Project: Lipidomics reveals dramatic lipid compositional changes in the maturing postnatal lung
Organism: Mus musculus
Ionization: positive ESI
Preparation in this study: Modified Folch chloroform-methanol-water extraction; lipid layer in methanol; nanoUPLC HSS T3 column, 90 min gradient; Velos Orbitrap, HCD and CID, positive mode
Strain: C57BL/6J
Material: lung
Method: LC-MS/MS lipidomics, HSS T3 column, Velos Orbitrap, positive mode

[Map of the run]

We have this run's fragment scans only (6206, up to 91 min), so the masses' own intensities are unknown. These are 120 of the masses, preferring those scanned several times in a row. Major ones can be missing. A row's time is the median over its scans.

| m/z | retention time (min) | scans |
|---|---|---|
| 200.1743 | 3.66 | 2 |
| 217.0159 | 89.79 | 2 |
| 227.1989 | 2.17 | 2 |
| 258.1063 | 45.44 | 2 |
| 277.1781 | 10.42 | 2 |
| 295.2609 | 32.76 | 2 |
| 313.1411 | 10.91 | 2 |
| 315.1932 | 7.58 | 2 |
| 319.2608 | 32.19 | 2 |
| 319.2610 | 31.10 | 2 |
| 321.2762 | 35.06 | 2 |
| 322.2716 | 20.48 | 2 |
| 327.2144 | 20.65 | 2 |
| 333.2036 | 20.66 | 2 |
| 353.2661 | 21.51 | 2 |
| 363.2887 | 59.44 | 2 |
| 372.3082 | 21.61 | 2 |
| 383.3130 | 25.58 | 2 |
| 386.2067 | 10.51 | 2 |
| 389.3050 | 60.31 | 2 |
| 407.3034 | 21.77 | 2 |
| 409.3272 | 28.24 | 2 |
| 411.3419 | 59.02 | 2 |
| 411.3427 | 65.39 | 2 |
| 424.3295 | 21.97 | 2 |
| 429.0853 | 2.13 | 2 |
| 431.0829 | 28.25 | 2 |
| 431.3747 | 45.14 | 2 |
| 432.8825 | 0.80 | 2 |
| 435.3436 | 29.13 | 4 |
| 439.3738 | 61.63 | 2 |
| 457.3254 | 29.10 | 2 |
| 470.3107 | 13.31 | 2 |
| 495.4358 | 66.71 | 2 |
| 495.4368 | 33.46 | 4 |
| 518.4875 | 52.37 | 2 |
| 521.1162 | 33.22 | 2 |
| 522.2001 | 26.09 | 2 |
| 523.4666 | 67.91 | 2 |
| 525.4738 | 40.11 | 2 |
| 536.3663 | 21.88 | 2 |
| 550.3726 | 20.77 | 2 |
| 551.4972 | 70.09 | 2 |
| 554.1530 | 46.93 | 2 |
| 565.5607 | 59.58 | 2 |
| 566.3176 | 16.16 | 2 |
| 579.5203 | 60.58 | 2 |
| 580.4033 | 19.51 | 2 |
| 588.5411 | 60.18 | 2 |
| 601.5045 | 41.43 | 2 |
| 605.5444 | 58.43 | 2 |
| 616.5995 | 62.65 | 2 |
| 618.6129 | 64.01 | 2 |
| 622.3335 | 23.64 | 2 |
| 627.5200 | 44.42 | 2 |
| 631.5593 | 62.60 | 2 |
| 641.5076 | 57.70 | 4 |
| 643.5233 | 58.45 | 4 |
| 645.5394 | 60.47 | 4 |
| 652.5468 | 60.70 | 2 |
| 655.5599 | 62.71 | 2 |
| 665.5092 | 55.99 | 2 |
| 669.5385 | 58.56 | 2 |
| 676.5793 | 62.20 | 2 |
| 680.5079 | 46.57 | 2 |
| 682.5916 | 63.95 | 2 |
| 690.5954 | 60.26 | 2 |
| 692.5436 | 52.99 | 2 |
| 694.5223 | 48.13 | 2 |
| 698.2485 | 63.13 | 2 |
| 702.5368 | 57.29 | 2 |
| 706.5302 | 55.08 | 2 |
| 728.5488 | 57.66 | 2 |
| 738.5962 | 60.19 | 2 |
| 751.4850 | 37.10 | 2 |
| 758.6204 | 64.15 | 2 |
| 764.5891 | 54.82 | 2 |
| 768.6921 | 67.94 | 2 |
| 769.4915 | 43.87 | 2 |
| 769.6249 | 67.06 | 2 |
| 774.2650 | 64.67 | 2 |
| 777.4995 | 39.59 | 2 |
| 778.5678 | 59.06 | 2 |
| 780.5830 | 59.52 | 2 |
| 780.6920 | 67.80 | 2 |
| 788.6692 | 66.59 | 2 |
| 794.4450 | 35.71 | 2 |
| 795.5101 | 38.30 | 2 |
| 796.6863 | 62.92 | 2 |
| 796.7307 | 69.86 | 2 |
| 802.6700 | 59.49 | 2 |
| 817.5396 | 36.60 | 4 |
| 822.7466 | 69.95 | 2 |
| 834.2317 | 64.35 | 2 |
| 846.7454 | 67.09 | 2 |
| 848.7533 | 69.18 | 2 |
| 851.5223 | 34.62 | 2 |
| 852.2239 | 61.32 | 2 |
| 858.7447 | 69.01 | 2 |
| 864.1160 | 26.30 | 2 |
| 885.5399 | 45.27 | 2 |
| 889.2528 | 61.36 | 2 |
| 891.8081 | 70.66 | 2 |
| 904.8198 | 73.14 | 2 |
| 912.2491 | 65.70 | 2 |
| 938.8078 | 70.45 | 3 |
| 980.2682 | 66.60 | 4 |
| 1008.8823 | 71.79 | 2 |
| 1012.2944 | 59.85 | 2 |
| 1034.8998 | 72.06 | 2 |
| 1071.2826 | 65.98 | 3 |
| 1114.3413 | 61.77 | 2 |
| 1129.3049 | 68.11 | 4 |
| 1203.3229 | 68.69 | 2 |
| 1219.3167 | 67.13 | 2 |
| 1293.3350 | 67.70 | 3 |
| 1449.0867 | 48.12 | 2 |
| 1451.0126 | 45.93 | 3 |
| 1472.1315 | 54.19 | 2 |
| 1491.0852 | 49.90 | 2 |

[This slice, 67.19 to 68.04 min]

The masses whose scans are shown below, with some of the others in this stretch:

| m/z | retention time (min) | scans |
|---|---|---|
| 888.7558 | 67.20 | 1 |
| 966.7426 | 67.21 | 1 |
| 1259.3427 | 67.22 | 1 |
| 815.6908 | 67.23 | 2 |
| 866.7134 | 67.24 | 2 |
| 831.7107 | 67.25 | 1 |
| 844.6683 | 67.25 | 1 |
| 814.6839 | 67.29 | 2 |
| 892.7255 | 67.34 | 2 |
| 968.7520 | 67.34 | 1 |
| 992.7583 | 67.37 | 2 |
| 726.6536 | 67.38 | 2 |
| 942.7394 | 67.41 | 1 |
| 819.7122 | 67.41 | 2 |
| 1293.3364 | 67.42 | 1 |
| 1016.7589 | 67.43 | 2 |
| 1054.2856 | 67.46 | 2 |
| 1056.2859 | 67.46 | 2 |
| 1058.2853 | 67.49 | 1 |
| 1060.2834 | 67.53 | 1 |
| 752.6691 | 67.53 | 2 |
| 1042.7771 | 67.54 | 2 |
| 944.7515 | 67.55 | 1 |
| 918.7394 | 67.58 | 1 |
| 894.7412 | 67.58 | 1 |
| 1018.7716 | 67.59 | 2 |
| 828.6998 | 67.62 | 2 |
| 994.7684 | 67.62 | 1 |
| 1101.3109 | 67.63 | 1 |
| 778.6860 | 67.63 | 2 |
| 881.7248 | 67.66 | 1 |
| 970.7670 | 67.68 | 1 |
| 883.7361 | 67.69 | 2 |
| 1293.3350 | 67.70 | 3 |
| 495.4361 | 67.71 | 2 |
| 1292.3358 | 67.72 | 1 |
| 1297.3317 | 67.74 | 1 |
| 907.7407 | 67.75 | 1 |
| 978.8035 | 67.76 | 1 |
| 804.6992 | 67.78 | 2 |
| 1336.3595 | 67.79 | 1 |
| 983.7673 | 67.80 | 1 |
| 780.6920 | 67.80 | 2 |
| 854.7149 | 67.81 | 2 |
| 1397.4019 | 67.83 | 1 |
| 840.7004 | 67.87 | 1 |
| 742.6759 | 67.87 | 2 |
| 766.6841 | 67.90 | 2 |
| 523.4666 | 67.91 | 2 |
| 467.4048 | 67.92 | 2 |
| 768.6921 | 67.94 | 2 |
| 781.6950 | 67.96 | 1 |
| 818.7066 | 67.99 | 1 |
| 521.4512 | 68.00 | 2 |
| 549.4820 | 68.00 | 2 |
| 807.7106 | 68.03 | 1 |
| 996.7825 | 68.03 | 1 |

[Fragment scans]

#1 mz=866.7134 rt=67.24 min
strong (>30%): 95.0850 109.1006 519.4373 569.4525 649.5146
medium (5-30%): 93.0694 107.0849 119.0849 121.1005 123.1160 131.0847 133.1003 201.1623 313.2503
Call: triacylglycerol; TG 52:7; C55H92O6; [M+NH4]+.
Peaks:
m/z 649.5146 C43H69O4+
m/z 569.4525 C37H61O4+
m/z 519.4373 C33H59O4+
m/z 313.2503 C22H33O+
m/z 201.1623 C15H21+
m/z 133.1003 C10H13+
m/z 131.0847 C10H11+
m/z 123.1160 C9H15+
m/z 121.1005 C9H13+
m/z 119.0849 C9H11+
m/z 109.1006 C8H13+
m/z 107.0849 C8H11+
m/z 95.0850 C7H11+
m/z 93.0694 C7H9+

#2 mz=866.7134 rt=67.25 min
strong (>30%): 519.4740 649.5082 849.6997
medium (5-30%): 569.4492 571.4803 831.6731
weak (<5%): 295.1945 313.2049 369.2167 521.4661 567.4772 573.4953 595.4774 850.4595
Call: Tentative composition C55H96NO6+.

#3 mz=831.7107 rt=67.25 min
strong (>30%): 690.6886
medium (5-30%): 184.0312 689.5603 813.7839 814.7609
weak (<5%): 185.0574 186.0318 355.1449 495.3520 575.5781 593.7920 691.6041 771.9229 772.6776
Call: Tentative composition C51H95N2O6+. This ion alone may not settle the call.
Peaks:
m/z 690.6886 C49H88N+

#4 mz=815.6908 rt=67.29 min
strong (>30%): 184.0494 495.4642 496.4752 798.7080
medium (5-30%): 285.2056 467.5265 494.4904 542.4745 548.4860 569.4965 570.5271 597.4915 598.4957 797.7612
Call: Tentative composition C51H92NO6+. What was isolated is the M+1 isotope of that ion.

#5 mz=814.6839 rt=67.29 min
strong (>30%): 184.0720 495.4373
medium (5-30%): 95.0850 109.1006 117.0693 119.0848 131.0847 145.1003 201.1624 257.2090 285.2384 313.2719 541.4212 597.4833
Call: Level 3: TG 48:5 | C51H88O6 | [M+NH4]+. Sum composition; the individual chains are not resolved.
Peaks:
m/z 597.4833 C39H65O4+
m/z 541.4212 C35H57O4+
m/z 495.4373 C31H59O4+
m/z 313.2719 C19H37O3+
m/z 257.2090 C15H29O3+
m/z 201.1624 C15H21+
m/z 145.1003 C11H13+
m/z 131.0847 C10H11+
m/z 119.0848 C9H11+
m/z 117.0693 C9H9+
m/z 109.1006 C8H13+
m/z 95.0850 C7H11+

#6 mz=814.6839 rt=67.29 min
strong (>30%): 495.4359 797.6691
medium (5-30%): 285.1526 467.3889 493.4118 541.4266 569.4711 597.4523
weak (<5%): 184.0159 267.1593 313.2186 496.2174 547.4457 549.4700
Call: Tentative composition C51H92NO6+.
Peaks:
m/z 569.4711 C34H65O6+
m/z 495.4359 C31H59O4+

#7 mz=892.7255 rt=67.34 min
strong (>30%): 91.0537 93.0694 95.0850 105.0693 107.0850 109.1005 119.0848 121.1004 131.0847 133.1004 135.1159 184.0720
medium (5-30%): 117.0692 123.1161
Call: By mass alone: 135.1159 C10H15+, 133.1004 C10H13+, 131.0847 C10H11+, 123.1161 C9H15+, 121.1004 C9H13+, 119.0848 C9H11+, 117.0692 C9H9+, 109.1005 C8H13+, 107.0850 C8H11+, 105.0693 C8H9+, 95.0850 C7H11+, 93.0694 C7H9+, 91.0537 C7H7+.

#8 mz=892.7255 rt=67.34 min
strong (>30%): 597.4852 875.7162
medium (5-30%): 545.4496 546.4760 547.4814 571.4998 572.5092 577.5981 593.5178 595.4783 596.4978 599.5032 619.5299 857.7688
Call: The ion is C57H98NO6+. Likely class: Glycerolipids. This scan alone may not settle the call.
Peaks:
m/z 597.4852 C39H65O4+
m/z 595.4783 C35H65NO6+•
m/z 547.4814 C39H63O+
m/z 546.4760 C39H62O+•

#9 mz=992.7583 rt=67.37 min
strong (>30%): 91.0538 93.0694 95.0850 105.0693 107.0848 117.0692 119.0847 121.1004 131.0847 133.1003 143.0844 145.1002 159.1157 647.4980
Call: Level 3: TG 62:14 | C65H98O6 | [M+NH4]+.
Peaks:
m/z 647.4980 C43H67O4+
m/z 159.1157 C12H15+
m/z 145.1002 C11H13+
m/z 143.0844 C11H11+
m/z 133.1003 C10H13+
m/z 131.0847 C10H11+
m/z 121.1004 C9H13+
m/z 119.0847 C9H11+
m/z 117.0692 C9H9+
m/z 107.0848 C8H11+
m/z 105.0693 C8H9+
m/z 95.0850 C7H11+
m/z 93.0694 C7H9+
m/z 91.0538 C7H7+

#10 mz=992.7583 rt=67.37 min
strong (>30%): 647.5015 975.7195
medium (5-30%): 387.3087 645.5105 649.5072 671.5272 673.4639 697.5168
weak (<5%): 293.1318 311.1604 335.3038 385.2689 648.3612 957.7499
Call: Tentative composition C65H102NO6+.
Peaks:
m/z 697.5168 C47H69O4+
m/z 673.4639 C43H63NO5+•
m/z 647.5015 C43H67O4+
m/z 645.5105 C43H67NO3+•
m/z 387.3087 C22H43O5+

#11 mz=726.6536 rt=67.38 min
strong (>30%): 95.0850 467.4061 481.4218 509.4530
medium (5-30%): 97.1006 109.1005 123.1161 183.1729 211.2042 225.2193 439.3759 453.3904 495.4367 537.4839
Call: Level 3: TG 41:0 | C44H84O6 | [M+NH4]+.
Peaks:
m/z 537.4839 C34H65O4+
m/z 509.4530 C32H61O4+
m/z 495.4367 C31H59O4+
m/z 481.4218 C30H57O4+
m/z 467.4061 C29H55O4+
m/z 453.3904 C28H53O4+
m/z 439.3759 C27H51O4+
m/z 225.2193 C15H29O+
m/z 211.2042 C14H27O+
m/z 183.1729 C12H23O+
m/z 123.1161 C9H15+
m/z 109.1005 C8H13+
m/z 97.1006 C7H13+
m/z 95.0850 C7H11+

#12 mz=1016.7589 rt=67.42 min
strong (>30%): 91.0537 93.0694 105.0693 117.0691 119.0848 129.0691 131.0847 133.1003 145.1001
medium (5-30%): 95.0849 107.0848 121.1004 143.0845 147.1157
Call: C67H102NO6+; most likely C67H98O6 as [M+NH4]+. No structure assigned. Likely class: Glycerolipids.
Peaks:
m/z 147.1157 C11H15+
m/z 145.1001 C11H13+
m/z 143.0845 C11H11+
m/z 133.1003 C10H13+
m/z 131.0847 C10H11+
m/z 129.0691 C10H9+
m/z 121.1004 C9H13+
m/z 119.0848 C9H11+
m/z 117.0691 C9H9+
m/z 107.0848 C8H11+
m/z 105.0693 C8H9+
m/z 95.0849 C7H11+
m/z 93.0694 C7H9+
m/z 91.0537 C7H7+

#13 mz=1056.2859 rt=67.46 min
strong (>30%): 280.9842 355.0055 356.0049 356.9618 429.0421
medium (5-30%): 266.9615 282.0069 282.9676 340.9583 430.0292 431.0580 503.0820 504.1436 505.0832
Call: Reads as siloxane background ion. This scan alone may not settle the call.

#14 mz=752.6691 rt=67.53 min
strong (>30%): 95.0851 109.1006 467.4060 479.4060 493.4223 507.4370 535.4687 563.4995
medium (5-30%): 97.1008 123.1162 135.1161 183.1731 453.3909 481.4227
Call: [M+NH4]+ of TG 43:1, C46H86O6 (rule-based lipid annotation).
Peaks:
m/z 563.4995 C36H67O4+
m/z 535.4687 C34H63O4+
m/z 507.4370 C32H59O4+
m/z 493.4223 C31H57O4+
m/z 481.4227 C30H57O4+
m/z 479.4060 C30H55O4+
m/z 467.4060 C29H55O4+
m/z 453.3909 C28H53O4+
m/z 183.1731 C12H23O+
m/z 135.1161 C10H15+
m/z 123.1162 C9H15+
m/z 109.1006 C8H13+
m/z 97.1008 C7H13+
m/z 95.0851 C7H11+

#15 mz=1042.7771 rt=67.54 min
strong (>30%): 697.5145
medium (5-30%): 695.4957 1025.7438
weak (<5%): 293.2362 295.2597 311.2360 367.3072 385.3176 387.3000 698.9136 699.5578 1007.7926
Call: C69H104NO6+; most likely C69H100O6 as [M+NH4]+. No structure assigned. Likely class: Glycerolipids. This scan alone may not settle the call.
Peaks:
m/z 697.5145 C47H69O4+
m/z 695.4957 C47H67O4+

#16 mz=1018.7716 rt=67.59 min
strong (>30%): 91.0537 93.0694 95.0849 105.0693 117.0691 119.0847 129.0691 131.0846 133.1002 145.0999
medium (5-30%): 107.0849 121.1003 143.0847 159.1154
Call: C67H104NO6+; most likely C67H100O6 as [M+NH4]+. No structure assigned. Likely class: Glycerolipids.
Peaks:
m/z 159.1154 C12H15+
m/z 145.0999 C11H13+
m/z 143.0847 C11H11+
m/z 133.1002 C10H13+
m/z 131.0846 C10H11+
m/z 129.0691 C10H9+
m/z 121.1003 C9H13+
m/z 119.0847 C9H11+
m/z 117.0691 C9H9+
m/z 107.0849 C8H11+
m/z 105.0693 C8H9+
m/z 95.0849 C7H11+
m/z 93.0694 C7H9+
m/z 91.0537 C7H7+

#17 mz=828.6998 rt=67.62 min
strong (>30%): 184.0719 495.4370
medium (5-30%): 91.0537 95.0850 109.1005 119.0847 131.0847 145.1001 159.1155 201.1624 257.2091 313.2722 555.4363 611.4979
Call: Lipid: TG 49:5 (C52H90O6, [M+NH4]+). Sum composition; the individual chains are not resolved.
Peaks:
m/z 611.4979 C40H67O4+
m/z 555.4363 C36H59O4+
m/z 495.4370 C31H59O4+
m/z 313.2722 C19H37O3+
m/z 257.2091 C15H29O3+
m/z 201.1624 C15H21+
m/z 159.1155 C12H15+
m/z 145.1001 C11H13+
m/z 131.0847 C10H11+
m/z 119.0847 C9H11+
m/z 109.1005 C8H13+
m/z 95.0850 C7H11+
m/z 91.0537 C7H7+

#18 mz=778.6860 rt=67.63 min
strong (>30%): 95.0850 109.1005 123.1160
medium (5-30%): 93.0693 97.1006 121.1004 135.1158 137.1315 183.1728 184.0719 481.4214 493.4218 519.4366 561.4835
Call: Level 3: TG 45:2 | C48H88O6 | [M+NH4]+.
Peaks:
m/z 561.4835 C36H65O4+
m/z 519.4366 C33H59O4+
m/z 493.4218 C31H57O4+
m/z 481.4214 C30H57O4+
m/z 183.1728 C12H23O+
m/z 137.1315 C10H17+
m/z 135.1158 C10H15+
m/z 123.1160 C9H15+
m/z 121.1004 C9H13+
m/z 109.1005 C8H13+
m/z 97.1006 C7H13+
m/z 95.0850 C7H11+
m/z 93.0693 C7H9+

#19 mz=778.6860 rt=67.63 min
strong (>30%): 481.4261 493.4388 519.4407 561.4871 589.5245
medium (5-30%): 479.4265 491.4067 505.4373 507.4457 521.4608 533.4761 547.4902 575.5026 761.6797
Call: The ion is C48H92NO6+. Likely class: Glycerolipids.
Peaks:
m/z 575.5026 C37H67O4+
m/z 561.4871 C36H65O4+
m/z 547.4902 C32H67O6+
m/z 533.4761 C31H65O6+
m/z 519.4407 C33H59O4+
m/z 491.4067 C31H55O4+

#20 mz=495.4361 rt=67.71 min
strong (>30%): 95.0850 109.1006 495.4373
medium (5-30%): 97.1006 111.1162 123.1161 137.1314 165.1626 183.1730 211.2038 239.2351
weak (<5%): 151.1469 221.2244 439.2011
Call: The ion is C31H59O4+. Likely class: Glycerolipids.
Peaks:
m/z 495.4373 C31H59O4+ (precursor)
m/z 239.2351 C16H31O+
m/z 211.2038 C14H27O+
m/z 183.1730 C12H23O+
m/z 165.1626 C12H21+
m/z 137.1314 C10H17+
m/z 123.1161 C9H15+
m/z 111.1162 C8H15+
m/z 109.1006 C8H13+
m/z 97.1006 C7H13+
m/z 95.0850 C7H11+

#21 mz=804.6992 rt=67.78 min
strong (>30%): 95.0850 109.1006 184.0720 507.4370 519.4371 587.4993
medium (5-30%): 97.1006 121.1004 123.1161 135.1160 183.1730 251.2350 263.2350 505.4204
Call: triacylglycerol; TG 47:3; C50H90O6; [M+NH4]+.
Peaks:
m/z 587.4993 C38H67O4+
m/z 519.4371 C33H59O4+
m/z 507.4370 C32H59O4+
m/z 505.4204 C32H57O4+
m/z 263.2350 C18H31O+
m/z 251.2350 C17H31O+
m/z 183.1730 C12H23O+
m/z 135.1160 C10H15+
m/z 123.1161 C9H15+
m/z 121.1004 C9H13+
m/z 109.1006 C8H13+
m/z 97.1006 C7H13+
m/z 95.0850 C7H11+

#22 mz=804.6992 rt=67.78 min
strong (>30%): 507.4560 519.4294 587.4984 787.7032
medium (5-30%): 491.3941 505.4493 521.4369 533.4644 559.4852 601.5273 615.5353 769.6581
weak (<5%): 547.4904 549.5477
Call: The ion is C50H94NO6+. Likely class: Glycerolipids.
Peaks:
m/z 787.7032 C50H93NO5+•
m/z 587.4984 C38H67O4+
m/z 547.4904 C32H67O6+

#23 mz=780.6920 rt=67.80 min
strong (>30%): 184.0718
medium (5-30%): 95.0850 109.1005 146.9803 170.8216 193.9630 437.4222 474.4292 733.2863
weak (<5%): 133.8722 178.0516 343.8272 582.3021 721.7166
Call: By mass alone: 109.1005 C8H13+, 95.0850 C7H11+.

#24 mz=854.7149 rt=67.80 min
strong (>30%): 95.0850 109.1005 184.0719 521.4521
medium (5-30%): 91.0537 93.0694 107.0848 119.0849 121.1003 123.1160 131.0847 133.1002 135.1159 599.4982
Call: Level 3: TG 51:6 | C54H92O6 | [M+NH4]+.
Peaks:
m/z 599.4982 C39H67O4+
m/z 521.4521 C33H61O4+
m/z 135.1159 C10H15+
m/z 133.1002 C10H13+
m/z 131.0847 C10H11+
m/z 123.1160 C9H15+
m/z 121.1003 C9H13+
m/z 119.0849 C9H11+
m/z 109.1005 C8H13+
m/z 107.0848 C8H11+
m/z 95.0850 C7H11+
m/z 93.0694 C7H9+
m/z 91.0537 C7H7+

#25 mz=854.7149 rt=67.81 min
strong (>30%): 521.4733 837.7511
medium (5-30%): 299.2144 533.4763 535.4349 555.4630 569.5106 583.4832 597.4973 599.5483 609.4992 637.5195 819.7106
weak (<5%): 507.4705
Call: Tentative composition C54H96NO6+.

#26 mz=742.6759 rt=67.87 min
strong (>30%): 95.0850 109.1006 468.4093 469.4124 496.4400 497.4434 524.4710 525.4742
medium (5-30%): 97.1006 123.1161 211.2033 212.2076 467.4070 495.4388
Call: By mass alone: 123.1161 C9H15+, 109.1006 C8H13+, 97.1006 C7H13+, 95.0850 C7H11+.

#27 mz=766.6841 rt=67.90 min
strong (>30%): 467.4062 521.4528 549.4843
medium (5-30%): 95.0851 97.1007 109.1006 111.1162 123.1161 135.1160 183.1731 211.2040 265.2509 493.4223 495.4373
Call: Level 3: TG 44:1 | C47H88O6 | [M+NH4]+. Sum composition; the individual chains are not resolved.
Peaks:
m/z 549.4843 C35H65O4+
m/z 521.4528 C33H61O4+
m/z 495.4373 C31H59O4+
m/z 493.4223 C31H57O4+
m/z 467.4062 C29H55O4+
m/z 265.2509 C18H33O+
m/z 211.2040 C14H27O+
m/z 183.1731 C12H23O+
m/z 135.1160 C10H15+
m/z 123.1161 C9H15+
m/z 111.1162 C8H15+
m/z 109.1006 C8H13+
m/z 97.1007 C7H13+
m/z 95.0851 C7H11+

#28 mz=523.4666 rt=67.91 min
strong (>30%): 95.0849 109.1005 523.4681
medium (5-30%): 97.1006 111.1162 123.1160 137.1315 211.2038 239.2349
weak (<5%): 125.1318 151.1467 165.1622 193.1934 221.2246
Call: Tentative composition C33H63O4+.
Peaks:
m/z 523.4681 C33H63O4+ (precursor)
m/z 239.2349 C16H31O+
m/z 221.2246 C16H29+
m/z 211.2038 C14H27O+
m/z 193.1934 C14H25+
m/z 151.1467 C11H19+
m/z 137.1315 C10H17+
m/z 125.1318 C9H17+
m/z 123.1160 C9H15+
m/z 111.1162 C8H15+
m/z 109.1005 C8H13+
m/z 97.1006 C7H13+
m/z 95.0849 C7H11+

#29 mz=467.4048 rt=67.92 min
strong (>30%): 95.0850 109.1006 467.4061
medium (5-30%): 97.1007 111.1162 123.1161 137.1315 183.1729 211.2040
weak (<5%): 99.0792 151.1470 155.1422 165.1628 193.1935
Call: Tentative composition C29H55O4+. Likely class: Glycerolipids.
Peaks:
m/z 467.4061 C29H55O4+ (precursor)
m/z 211.2040 C14H27O+
m/z 183.1729 C12H23O+
m/z 165.1628 C12H21+
m/z 137.1315 C10H17+
m/z 123.1161 C9H15+
m/z 111.1162 C8H15+
m/z 109.1006 C8H13+
m/z 97.1007 C7H13+
m/z 95.0850 C7H11+

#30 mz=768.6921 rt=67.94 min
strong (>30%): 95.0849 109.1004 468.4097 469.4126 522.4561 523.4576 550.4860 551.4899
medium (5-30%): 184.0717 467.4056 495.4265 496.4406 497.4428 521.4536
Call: Tentative composition C47H92NO6+. Likely class: Glycerolipids. What was isolated is the M+2 isotope of that ion.

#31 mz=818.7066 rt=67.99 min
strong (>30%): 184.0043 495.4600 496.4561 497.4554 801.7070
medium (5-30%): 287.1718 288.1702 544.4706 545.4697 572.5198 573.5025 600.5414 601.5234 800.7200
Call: Tentative composition C51H94NO6+. What was isolated is the M+2 isotope of that ion.

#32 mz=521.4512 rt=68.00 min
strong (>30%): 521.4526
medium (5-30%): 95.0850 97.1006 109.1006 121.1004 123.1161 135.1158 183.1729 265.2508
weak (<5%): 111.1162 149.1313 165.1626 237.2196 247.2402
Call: The ion is C33H61O4+. Likely class: Glycerolipids.
Peaks:
m/z 521.4526 C33H61O4+ (precursor)
m/z 265.2508 C18H33O+
m/z 247.2402 C18H31+
m/z 237.2196 C16H29O+
m/z 183.1729 C12H23O+
m/z 165.1626 C12H21+
m/z 149.1313 C11H17+
m/z 135.1158 C10H15+
m/z 123.1161 C9H15+
m/z 121.1004 C9H13+
m/z 111.1162 C8H15+
m/z 109.1006 C8H13+
m/z 97.1006 C7H13+
m/z 95.0850 C7H11+

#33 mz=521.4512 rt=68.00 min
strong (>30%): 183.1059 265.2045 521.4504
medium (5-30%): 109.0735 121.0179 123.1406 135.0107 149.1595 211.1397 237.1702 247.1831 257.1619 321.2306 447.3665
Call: The ion is C33H61O4+. This scan alone may not settle the call. Some main peaks are unassigned, so the spectrum may be mixed.

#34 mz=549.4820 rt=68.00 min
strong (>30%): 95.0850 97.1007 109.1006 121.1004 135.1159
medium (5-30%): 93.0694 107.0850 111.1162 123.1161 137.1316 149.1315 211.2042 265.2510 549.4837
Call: C35H65O4+; most likely C35H66O5 as [M+H-H2O]+. No structure assigned. Likely class: Glycerolipids.
Peaks:
m/z 549.4837 C35H65O4+ (precursor)
m/z 265.2510 C18H33O+
m/z 211.2042 C14H27O+
m/z 149.1315 C11H17+
m/z 137.1316 C10H17+
m/z 135.1159 C10H15+
m/z 123.1161 C9H15+
m/z 121.1004 C9H13+
m/z 111.1162 C8H15+
m/z 109.1006 C8H13+
m/z 107.0850 C8H11+
m/z 97.1007 C7H13+
m/z 95.0850 C7H11+
m/z 93.0694 C7H9+

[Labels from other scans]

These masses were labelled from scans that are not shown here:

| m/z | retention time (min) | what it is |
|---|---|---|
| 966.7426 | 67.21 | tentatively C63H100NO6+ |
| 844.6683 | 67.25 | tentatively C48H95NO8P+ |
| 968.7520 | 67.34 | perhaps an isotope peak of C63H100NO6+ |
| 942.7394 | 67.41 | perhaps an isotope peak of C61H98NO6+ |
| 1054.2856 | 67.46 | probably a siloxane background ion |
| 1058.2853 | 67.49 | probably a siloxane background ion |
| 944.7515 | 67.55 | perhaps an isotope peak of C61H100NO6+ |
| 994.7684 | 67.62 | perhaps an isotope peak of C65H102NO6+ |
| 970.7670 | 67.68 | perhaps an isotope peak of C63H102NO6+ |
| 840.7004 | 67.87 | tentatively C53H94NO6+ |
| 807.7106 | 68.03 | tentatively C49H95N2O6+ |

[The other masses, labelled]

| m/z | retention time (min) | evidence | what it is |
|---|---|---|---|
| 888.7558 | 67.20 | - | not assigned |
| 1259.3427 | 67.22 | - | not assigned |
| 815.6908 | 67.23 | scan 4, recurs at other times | perhaps an isotope peak of C51H92NO6+ (perhaps background, or a peak's tail) |
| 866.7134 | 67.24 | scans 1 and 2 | TG 52:7, C55H92O6 [M+NH4]+ |
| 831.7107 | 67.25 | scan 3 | tentatively C51H95N2O6+ |
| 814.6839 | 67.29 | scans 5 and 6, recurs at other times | TG 48:5, C51H88O6 [M+NH4]+ (perhaps background, or a peak's tail) |
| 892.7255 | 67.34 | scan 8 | probably C57H98NO6+ |
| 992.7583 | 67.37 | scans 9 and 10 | TG 62:14, C65H98O6 [M+NH4]+ |
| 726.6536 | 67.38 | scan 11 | TG 41:0, C44H84O6 [M+NH4]+ |
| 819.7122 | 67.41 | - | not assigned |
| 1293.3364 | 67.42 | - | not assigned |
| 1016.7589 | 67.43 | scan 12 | probably C67H98O6 [M+NH4]+ |
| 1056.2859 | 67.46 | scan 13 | probably a siloxane background ion |
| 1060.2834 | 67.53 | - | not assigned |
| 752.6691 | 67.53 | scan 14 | TG 43:1, C46H86O6 [M+NH4]+ |
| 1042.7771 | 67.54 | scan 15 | probably C69H100O6 [M+NH4]+ |
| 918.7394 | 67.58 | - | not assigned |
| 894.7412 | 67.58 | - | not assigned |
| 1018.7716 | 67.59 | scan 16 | probably C67H100O6 [M+NH4]+ |
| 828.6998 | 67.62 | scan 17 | TG 49:5, C52H90O6 [M+NH4]+ |
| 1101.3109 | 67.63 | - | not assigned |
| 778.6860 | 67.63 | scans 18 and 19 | TG 45:2, C48H88O6 [M+NH4]+ |
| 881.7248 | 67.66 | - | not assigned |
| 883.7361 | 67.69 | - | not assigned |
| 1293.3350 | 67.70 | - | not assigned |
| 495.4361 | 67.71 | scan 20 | C31H59O4+ |
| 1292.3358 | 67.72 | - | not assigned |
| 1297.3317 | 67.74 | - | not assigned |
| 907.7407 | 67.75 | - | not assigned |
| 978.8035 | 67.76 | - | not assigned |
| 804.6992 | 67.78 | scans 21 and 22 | TG 47:3, C50H90O6 [M+NH4]+ |
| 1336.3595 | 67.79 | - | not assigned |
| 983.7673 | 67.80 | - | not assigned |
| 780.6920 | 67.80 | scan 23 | not assigned |
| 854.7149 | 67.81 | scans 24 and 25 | TG 51:6, C54H92O6 [M+NH4]+ |
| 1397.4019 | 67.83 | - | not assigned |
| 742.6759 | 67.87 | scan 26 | not assigned |
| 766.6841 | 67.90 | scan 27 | TG 44:1, C47H88O6 [M+NH4]+ |
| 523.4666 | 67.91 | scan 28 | tentatively C33H63O4+ |
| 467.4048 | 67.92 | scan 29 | tentatively C29H55O4+ |
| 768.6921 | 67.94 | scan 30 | perhaps an isotope peak of C47H92NO6+ |
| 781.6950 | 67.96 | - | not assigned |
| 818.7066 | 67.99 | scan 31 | perhaps an isotope peak of C51H94NO6+ |
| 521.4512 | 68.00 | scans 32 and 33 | C33H61O4+ |
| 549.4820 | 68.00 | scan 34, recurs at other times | probably C35H66O5 [M+H-H2O]+ (perhaps background, or a peak's tail) |
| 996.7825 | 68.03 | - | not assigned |